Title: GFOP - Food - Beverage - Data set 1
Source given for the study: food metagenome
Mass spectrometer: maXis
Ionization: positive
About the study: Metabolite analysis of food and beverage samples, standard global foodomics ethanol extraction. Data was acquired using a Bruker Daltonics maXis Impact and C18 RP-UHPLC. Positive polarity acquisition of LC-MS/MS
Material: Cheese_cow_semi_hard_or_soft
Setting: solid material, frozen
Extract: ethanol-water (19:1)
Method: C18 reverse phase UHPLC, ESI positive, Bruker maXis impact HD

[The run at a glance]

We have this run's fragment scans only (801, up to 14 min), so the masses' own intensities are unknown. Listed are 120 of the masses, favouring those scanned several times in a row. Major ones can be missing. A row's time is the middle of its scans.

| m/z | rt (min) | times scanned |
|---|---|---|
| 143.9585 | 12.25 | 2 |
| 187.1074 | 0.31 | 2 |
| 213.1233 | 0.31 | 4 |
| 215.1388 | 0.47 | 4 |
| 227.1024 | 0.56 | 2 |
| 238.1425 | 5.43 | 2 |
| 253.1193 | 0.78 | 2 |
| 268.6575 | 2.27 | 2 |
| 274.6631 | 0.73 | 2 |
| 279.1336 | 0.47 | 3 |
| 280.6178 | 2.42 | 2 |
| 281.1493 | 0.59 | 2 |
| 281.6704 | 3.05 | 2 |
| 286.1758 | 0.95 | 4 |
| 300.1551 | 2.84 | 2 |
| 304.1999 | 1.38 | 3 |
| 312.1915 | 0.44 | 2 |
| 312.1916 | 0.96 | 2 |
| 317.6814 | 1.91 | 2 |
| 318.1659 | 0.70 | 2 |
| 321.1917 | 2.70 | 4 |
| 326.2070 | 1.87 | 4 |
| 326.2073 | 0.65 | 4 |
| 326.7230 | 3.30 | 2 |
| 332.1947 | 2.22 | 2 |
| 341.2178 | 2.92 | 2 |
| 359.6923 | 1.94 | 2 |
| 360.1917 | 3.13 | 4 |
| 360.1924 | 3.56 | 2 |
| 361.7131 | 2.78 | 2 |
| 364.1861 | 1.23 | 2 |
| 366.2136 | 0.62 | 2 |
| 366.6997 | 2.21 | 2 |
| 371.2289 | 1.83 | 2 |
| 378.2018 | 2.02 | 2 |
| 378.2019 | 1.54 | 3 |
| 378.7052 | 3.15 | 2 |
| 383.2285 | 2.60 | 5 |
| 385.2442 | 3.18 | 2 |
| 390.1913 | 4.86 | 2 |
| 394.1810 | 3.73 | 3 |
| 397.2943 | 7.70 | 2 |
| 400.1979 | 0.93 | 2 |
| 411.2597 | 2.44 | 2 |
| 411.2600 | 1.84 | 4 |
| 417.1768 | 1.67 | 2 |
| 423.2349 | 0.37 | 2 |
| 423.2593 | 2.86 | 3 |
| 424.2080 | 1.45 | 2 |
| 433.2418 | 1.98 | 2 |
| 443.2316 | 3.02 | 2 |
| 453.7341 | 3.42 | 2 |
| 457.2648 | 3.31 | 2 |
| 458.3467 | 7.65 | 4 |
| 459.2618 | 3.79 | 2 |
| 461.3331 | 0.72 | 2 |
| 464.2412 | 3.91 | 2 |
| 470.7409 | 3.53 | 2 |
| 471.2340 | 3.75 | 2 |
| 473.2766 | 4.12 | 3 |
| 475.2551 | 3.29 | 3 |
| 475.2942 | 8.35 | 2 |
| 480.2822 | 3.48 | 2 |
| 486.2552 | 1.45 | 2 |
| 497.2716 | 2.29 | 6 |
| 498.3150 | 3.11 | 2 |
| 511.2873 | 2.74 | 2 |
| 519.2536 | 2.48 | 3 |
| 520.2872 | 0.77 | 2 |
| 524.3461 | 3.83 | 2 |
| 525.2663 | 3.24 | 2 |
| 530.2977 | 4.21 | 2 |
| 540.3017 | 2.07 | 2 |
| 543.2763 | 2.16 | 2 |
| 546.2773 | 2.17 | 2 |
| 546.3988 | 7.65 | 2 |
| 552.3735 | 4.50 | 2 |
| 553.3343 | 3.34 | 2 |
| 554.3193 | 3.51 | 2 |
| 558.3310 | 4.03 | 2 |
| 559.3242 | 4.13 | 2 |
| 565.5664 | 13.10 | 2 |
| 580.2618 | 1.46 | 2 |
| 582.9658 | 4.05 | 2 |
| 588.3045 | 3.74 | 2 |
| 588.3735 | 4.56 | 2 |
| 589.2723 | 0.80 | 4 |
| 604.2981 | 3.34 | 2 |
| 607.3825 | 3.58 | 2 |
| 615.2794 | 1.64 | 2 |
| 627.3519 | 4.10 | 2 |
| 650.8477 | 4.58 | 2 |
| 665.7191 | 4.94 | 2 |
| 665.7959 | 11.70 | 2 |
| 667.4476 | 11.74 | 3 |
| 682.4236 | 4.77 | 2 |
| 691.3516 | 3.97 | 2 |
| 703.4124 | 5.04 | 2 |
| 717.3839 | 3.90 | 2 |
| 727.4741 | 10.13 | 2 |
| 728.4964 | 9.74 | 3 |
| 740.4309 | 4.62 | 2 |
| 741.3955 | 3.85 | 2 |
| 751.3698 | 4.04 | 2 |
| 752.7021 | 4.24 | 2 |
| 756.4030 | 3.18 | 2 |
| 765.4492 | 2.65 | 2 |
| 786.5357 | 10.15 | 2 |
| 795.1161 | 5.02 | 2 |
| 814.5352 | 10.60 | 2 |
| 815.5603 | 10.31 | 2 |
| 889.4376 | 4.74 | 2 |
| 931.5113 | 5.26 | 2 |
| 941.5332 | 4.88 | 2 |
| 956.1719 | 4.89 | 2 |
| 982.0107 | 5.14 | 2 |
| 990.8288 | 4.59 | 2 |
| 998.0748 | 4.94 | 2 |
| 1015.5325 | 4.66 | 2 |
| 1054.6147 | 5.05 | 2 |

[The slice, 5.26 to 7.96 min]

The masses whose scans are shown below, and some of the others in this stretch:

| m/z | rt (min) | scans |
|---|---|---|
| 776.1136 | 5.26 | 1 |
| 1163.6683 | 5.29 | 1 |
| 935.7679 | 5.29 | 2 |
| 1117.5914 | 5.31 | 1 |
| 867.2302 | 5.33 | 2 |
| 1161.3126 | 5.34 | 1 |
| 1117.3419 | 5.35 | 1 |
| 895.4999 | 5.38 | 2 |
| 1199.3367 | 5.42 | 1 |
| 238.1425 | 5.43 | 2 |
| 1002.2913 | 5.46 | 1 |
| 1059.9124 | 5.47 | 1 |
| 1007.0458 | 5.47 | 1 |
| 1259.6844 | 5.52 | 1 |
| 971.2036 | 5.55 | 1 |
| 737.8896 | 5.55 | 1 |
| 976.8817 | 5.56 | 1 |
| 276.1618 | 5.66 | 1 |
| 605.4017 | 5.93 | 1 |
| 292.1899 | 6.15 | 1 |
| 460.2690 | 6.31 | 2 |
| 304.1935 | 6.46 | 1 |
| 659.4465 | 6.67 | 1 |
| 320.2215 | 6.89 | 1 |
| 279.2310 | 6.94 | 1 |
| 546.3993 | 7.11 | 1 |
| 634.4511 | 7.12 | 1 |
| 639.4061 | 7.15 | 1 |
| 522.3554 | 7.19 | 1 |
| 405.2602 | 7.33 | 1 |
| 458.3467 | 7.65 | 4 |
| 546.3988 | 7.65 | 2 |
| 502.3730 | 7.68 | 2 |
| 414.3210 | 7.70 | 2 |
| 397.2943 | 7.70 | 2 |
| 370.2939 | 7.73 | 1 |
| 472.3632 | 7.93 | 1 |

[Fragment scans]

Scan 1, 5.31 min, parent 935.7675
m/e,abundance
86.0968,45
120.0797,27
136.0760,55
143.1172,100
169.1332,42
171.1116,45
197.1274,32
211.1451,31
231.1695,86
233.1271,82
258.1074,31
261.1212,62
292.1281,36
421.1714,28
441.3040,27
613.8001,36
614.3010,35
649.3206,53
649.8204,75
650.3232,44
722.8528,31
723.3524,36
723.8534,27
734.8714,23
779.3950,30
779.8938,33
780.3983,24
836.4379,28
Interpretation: Small ions: 169.1332 C9H17N2O+, 136.0760 C8H10NO+, 86.0968 C5H12N+. No formula scored well. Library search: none.

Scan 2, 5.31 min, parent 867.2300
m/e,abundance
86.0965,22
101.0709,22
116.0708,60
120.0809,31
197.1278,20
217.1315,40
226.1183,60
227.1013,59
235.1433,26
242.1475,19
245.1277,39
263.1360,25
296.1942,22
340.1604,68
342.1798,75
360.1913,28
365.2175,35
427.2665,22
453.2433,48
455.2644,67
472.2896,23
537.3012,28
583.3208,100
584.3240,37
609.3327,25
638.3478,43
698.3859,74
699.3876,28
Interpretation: Small ions: 116.0708 C5H10NO2+, 101.0709 C4H9N2O+, 86.0965 C5H12N+. No formula scored well. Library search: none.

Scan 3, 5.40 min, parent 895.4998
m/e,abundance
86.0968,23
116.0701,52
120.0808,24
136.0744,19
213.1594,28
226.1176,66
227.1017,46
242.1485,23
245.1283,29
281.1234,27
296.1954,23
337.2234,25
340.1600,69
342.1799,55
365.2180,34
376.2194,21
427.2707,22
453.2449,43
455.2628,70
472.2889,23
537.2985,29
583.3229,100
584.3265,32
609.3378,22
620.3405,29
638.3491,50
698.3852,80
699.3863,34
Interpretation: Small ions: 116.0701 C5H10NO2+, 86.0968 C5H12N+. No formula scored well. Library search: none.

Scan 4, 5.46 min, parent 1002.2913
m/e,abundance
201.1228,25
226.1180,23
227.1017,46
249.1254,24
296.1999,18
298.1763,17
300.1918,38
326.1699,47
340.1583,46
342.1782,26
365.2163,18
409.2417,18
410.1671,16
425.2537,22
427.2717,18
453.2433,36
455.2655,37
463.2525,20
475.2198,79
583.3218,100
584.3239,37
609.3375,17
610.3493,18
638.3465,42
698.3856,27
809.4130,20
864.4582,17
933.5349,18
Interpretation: No formula scored well. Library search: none.

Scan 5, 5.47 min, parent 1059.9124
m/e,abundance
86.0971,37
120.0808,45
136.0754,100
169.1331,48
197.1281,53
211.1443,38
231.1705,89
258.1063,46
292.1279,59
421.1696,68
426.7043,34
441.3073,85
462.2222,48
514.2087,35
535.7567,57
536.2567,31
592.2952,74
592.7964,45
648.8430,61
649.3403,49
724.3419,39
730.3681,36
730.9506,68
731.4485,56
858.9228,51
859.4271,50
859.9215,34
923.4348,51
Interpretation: Small ions: 169.1331 C9H17N2O+, 136.0754 C8H10NO+. No formula scored well. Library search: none.

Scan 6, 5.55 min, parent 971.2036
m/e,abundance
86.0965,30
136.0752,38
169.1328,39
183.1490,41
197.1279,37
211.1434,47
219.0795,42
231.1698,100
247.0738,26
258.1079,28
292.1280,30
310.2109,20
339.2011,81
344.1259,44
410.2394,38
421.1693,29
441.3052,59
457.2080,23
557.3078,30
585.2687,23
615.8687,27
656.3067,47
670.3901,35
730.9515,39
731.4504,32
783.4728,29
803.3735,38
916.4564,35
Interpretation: Small ions: 136.0752 C8H10NO+, 86.0965 C5H12N+. No formula scored well. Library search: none.

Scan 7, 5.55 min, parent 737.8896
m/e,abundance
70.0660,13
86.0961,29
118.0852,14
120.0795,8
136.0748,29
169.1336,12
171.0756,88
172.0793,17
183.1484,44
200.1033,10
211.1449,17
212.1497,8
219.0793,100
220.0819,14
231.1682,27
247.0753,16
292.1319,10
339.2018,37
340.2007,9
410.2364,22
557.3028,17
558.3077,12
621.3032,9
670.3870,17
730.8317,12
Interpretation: Small ions: 171.0756 C7H11N2O3+, 169.1336 C9H17N2O+, 86.0961 C5H12N+. No formula scored well. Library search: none.

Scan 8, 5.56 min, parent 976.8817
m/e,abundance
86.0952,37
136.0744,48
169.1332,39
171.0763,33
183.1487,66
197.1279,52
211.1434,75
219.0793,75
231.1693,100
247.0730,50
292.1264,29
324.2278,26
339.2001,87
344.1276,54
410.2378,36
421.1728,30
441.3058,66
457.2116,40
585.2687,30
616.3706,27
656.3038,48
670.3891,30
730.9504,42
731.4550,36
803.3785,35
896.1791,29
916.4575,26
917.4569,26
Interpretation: Small ions: 171.0763 C7H11N2O3+, 169.1332 C9H17N2O+. No formula scored well. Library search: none.

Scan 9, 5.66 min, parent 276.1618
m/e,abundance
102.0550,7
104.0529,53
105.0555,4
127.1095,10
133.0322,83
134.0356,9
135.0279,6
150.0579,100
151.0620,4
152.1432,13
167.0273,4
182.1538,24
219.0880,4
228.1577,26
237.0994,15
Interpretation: Met-C8:0, C13H25NO3S, [M+H]+, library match (level 2). SMILES CCCCCCCC(=O)NC(CCSC)C(=O)O A positional isomer or stereoisomer could give the same spectrum.
Assigned peaks:
- m/z 182.1538 C11H20NO+ (loss of C2H6O2S)
- m/z 152.1432 C10H18N+
- m/z 150.0579 C5H12NO2S+ (piece *NC(CCSC)C(=O)O)
- m/z 133.0322 C5H9O2S+ (piece *C(CCSC)C(=O)O)
- m/z 104.0529 C4H10NS+
- m/z 102.0550 C4H8NO2+

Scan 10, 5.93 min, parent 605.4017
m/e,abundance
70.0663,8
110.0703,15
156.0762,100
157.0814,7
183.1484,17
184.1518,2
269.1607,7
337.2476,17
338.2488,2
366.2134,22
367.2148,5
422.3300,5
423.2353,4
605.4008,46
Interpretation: Likely formula C31H52N6O6 ([M+H]+, ion C31H53N6O6+). Class: Polypeptides.
Assigned peaks:
- m/z 605.4008 precursor
- m/z 366.2134 C17H28N5O4+
- m/z 337.2476 C19H33N2O3+
- m/z 269.1607 C12H21N4O3+
- m/z 183.1484 C10H19N2O+
- m/z 156.0762 C6H10N3O2+
- m/z 110.0703 C5H8N3+

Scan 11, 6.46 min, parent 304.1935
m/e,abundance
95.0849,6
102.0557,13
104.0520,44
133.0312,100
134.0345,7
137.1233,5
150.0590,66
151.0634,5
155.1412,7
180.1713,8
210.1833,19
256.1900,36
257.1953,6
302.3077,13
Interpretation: [M+H]+ of C15H29NO3S; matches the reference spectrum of CCCCCCCCCC(=O)NC(CCSC)C(=O)O.
Assigned peaks:
- m/z 256.1900 C14H26NO3+ (loss of CH4S)
- m/z 150.0590 C5H12NO2S+ (piece *NC(CCSC)C(=O)O)
- m/z 133.0312 C5H9O2S+ (piece *C(CCSC)C(=O)O)
- m/z 104.0520 C4H10NS+
- m/z 102.0557 C4H8NO2+
- m/z 95.0849 C7H11+

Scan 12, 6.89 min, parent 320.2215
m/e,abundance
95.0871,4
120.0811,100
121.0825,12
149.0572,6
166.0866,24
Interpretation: [M+H]+, C19H29NO3, C(CCC)CCCCCC(=O)NC(Cc1ccccc1)C(=O)O, Phe-C10:0 [level 2].
Assigned peaks:
- m/z 166.0866 C9H12NO2+ (piece *NC(Cc1ccccc1)C(=O)O)

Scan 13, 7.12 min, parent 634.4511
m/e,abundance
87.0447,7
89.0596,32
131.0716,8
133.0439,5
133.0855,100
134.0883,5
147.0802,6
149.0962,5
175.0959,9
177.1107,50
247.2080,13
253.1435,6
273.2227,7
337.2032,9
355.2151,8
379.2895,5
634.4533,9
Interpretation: [M+NH4]+ of C33H60O10; best candidate, uncertain: Nonoxynol-9, CCCCCCCCCc1ccc(OCCOCCOCCOCCOCCOCCOCCOCCOCCO)cc1.
Chance of each structure for C33H60O10 [M+NH4]+:
- Nonoxynol-9, CCCCCCCCCc1ccc(OCCOCCOCCOCCOCCOCCOCCOCCOCCO)cc1: 0.53
- CCC(C)CCC(CC)c1ccc(OCCOCCOCCOCCOCCOCCOCCOCCOCCO)cc1: 0.04
- not listed: 0.43
Assigned peaks:
- m/z 634.4533 precursor
- m/z 253.1435 C14H21O4+
- m/z 175.0959 C8H15O4+
- m/z 149.0962 C10H13O+
- m/z 147.0802 C10H11O+
- m/z 133.0855 C6H13O3+
- m/z 89.0596 C4H9O2+
- m/z 87.0447 C4H7O2+

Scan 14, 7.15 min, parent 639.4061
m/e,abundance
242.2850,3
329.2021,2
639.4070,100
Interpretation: Appears at about the same time as scan 13, and together they fit one molecule, C33H60O10, as [M+NH4]+ there and [M+Na]+ here. So this ion is probably C33H60NaO10+.

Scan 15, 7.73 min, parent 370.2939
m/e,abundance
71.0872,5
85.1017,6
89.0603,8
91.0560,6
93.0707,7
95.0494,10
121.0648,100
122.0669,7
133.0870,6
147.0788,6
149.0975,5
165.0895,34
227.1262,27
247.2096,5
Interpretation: [M+NH4]+ of MG 18:3, C21H36O4; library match, given at the level the spectrum supports. The chain is known only by its carbons and double bonds.
Assigned peaks:
- m/z 121.0648 C8H9O+
- m/z 95.0494 C6H7O+
- m/z 93.0707 C7H9+
- m/z 85.1017 C6H13+

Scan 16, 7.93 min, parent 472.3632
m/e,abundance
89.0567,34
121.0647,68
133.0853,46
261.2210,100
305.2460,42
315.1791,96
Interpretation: Likely formula C26H46O6 ([M+NH4]+, ion C26H50NO6+). A better scan would help confirm this.
Chance of each structure for C26H46O6 [M+NH4]+:
- CCCCCCCCCCc1ccc(OCCOCCOCCOCCOCCO)cc1 (in silico): 0.12
- not listed: 0.88
Assigned peaks:
- m/z 315.1791 C16H27O6+
- m/z 121.0647 C8H9O+

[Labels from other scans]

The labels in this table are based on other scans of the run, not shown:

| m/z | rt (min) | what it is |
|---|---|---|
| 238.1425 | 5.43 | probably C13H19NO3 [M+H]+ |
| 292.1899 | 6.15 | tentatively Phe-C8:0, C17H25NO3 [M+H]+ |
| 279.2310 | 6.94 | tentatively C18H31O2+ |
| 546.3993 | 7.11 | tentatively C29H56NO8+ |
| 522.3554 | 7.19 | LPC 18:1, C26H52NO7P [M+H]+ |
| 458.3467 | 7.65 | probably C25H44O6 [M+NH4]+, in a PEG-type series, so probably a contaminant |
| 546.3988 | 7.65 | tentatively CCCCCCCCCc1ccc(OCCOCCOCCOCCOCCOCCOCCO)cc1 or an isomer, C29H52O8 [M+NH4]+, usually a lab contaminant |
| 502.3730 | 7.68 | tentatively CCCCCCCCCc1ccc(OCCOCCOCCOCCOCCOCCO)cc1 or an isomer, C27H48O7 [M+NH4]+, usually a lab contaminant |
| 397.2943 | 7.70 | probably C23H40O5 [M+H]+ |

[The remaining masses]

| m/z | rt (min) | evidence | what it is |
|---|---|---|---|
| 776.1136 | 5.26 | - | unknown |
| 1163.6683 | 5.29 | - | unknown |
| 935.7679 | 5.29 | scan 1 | unknown |
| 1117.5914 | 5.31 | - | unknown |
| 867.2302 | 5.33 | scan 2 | unknown |
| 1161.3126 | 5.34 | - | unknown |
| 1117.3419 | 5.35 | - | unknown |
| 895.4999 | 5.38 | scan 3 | unknown |
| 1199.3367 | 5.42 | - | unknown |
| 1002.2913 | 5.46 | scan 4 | unknown |
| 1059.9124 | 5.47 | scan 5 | unknown |
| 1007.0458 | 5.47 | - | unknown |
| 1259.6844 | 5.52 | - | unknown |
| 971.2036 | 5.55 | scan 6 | unknown |
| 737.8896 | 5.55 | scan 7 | unknown |
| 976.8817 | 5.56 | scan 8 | unknown |
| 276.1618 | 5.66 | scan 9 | putatively Met-C8:0, C13H25NO3S [M+H]+ |
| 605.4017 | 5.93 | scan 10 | probably C31H52N6O6 [M+H]+ |
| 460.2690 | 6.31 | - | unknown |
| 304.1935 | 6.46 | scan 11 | putatively CCCCCCCCCC(=O)NC(CCSC)C(=O)O, C15H29NO3S [M+H]+ |
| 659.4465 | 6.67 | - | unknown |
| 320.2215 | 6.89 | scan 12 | putatively Phe-C10:0, C19H29NO3 [M+H]+ |
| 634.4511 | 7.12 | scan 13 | tentatively Nonoxynol-9, C33H60O10 [M+NH4]+, usually a lab contaminant |
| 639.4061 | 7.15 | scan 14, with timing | probably [M+Na]+ of the molecule that gives 634.4511 (tentatively Nonoxynol-9), usually a lab contaminant |
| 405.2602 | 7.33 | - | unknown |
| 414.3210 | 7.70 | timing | probably [M+NH4]+ of the molecule that gives 397.2943 (C23H40O5) |
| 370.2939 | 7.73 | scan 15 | putatively MG 18:3, C21H36O4 [M+NH4]+, though it lies in a PEG-type series |
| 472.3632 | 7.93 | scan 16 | probably C26H46O6 [M+NH4]+ |

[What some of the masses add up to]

- At 7.12 min, 2 masses probably come from one molecule, tentatively Nonoxynol-9 (C33H60O10), usually a lab contaminant: 634.4511 [M+NH4]+ and 639.4061 [M+Na]+.
- At 7.70 min, 2 masses probably come from one molecule, C23H40O5: 397.2943 [M+H]+ and 414.3210 [M+NH4]+.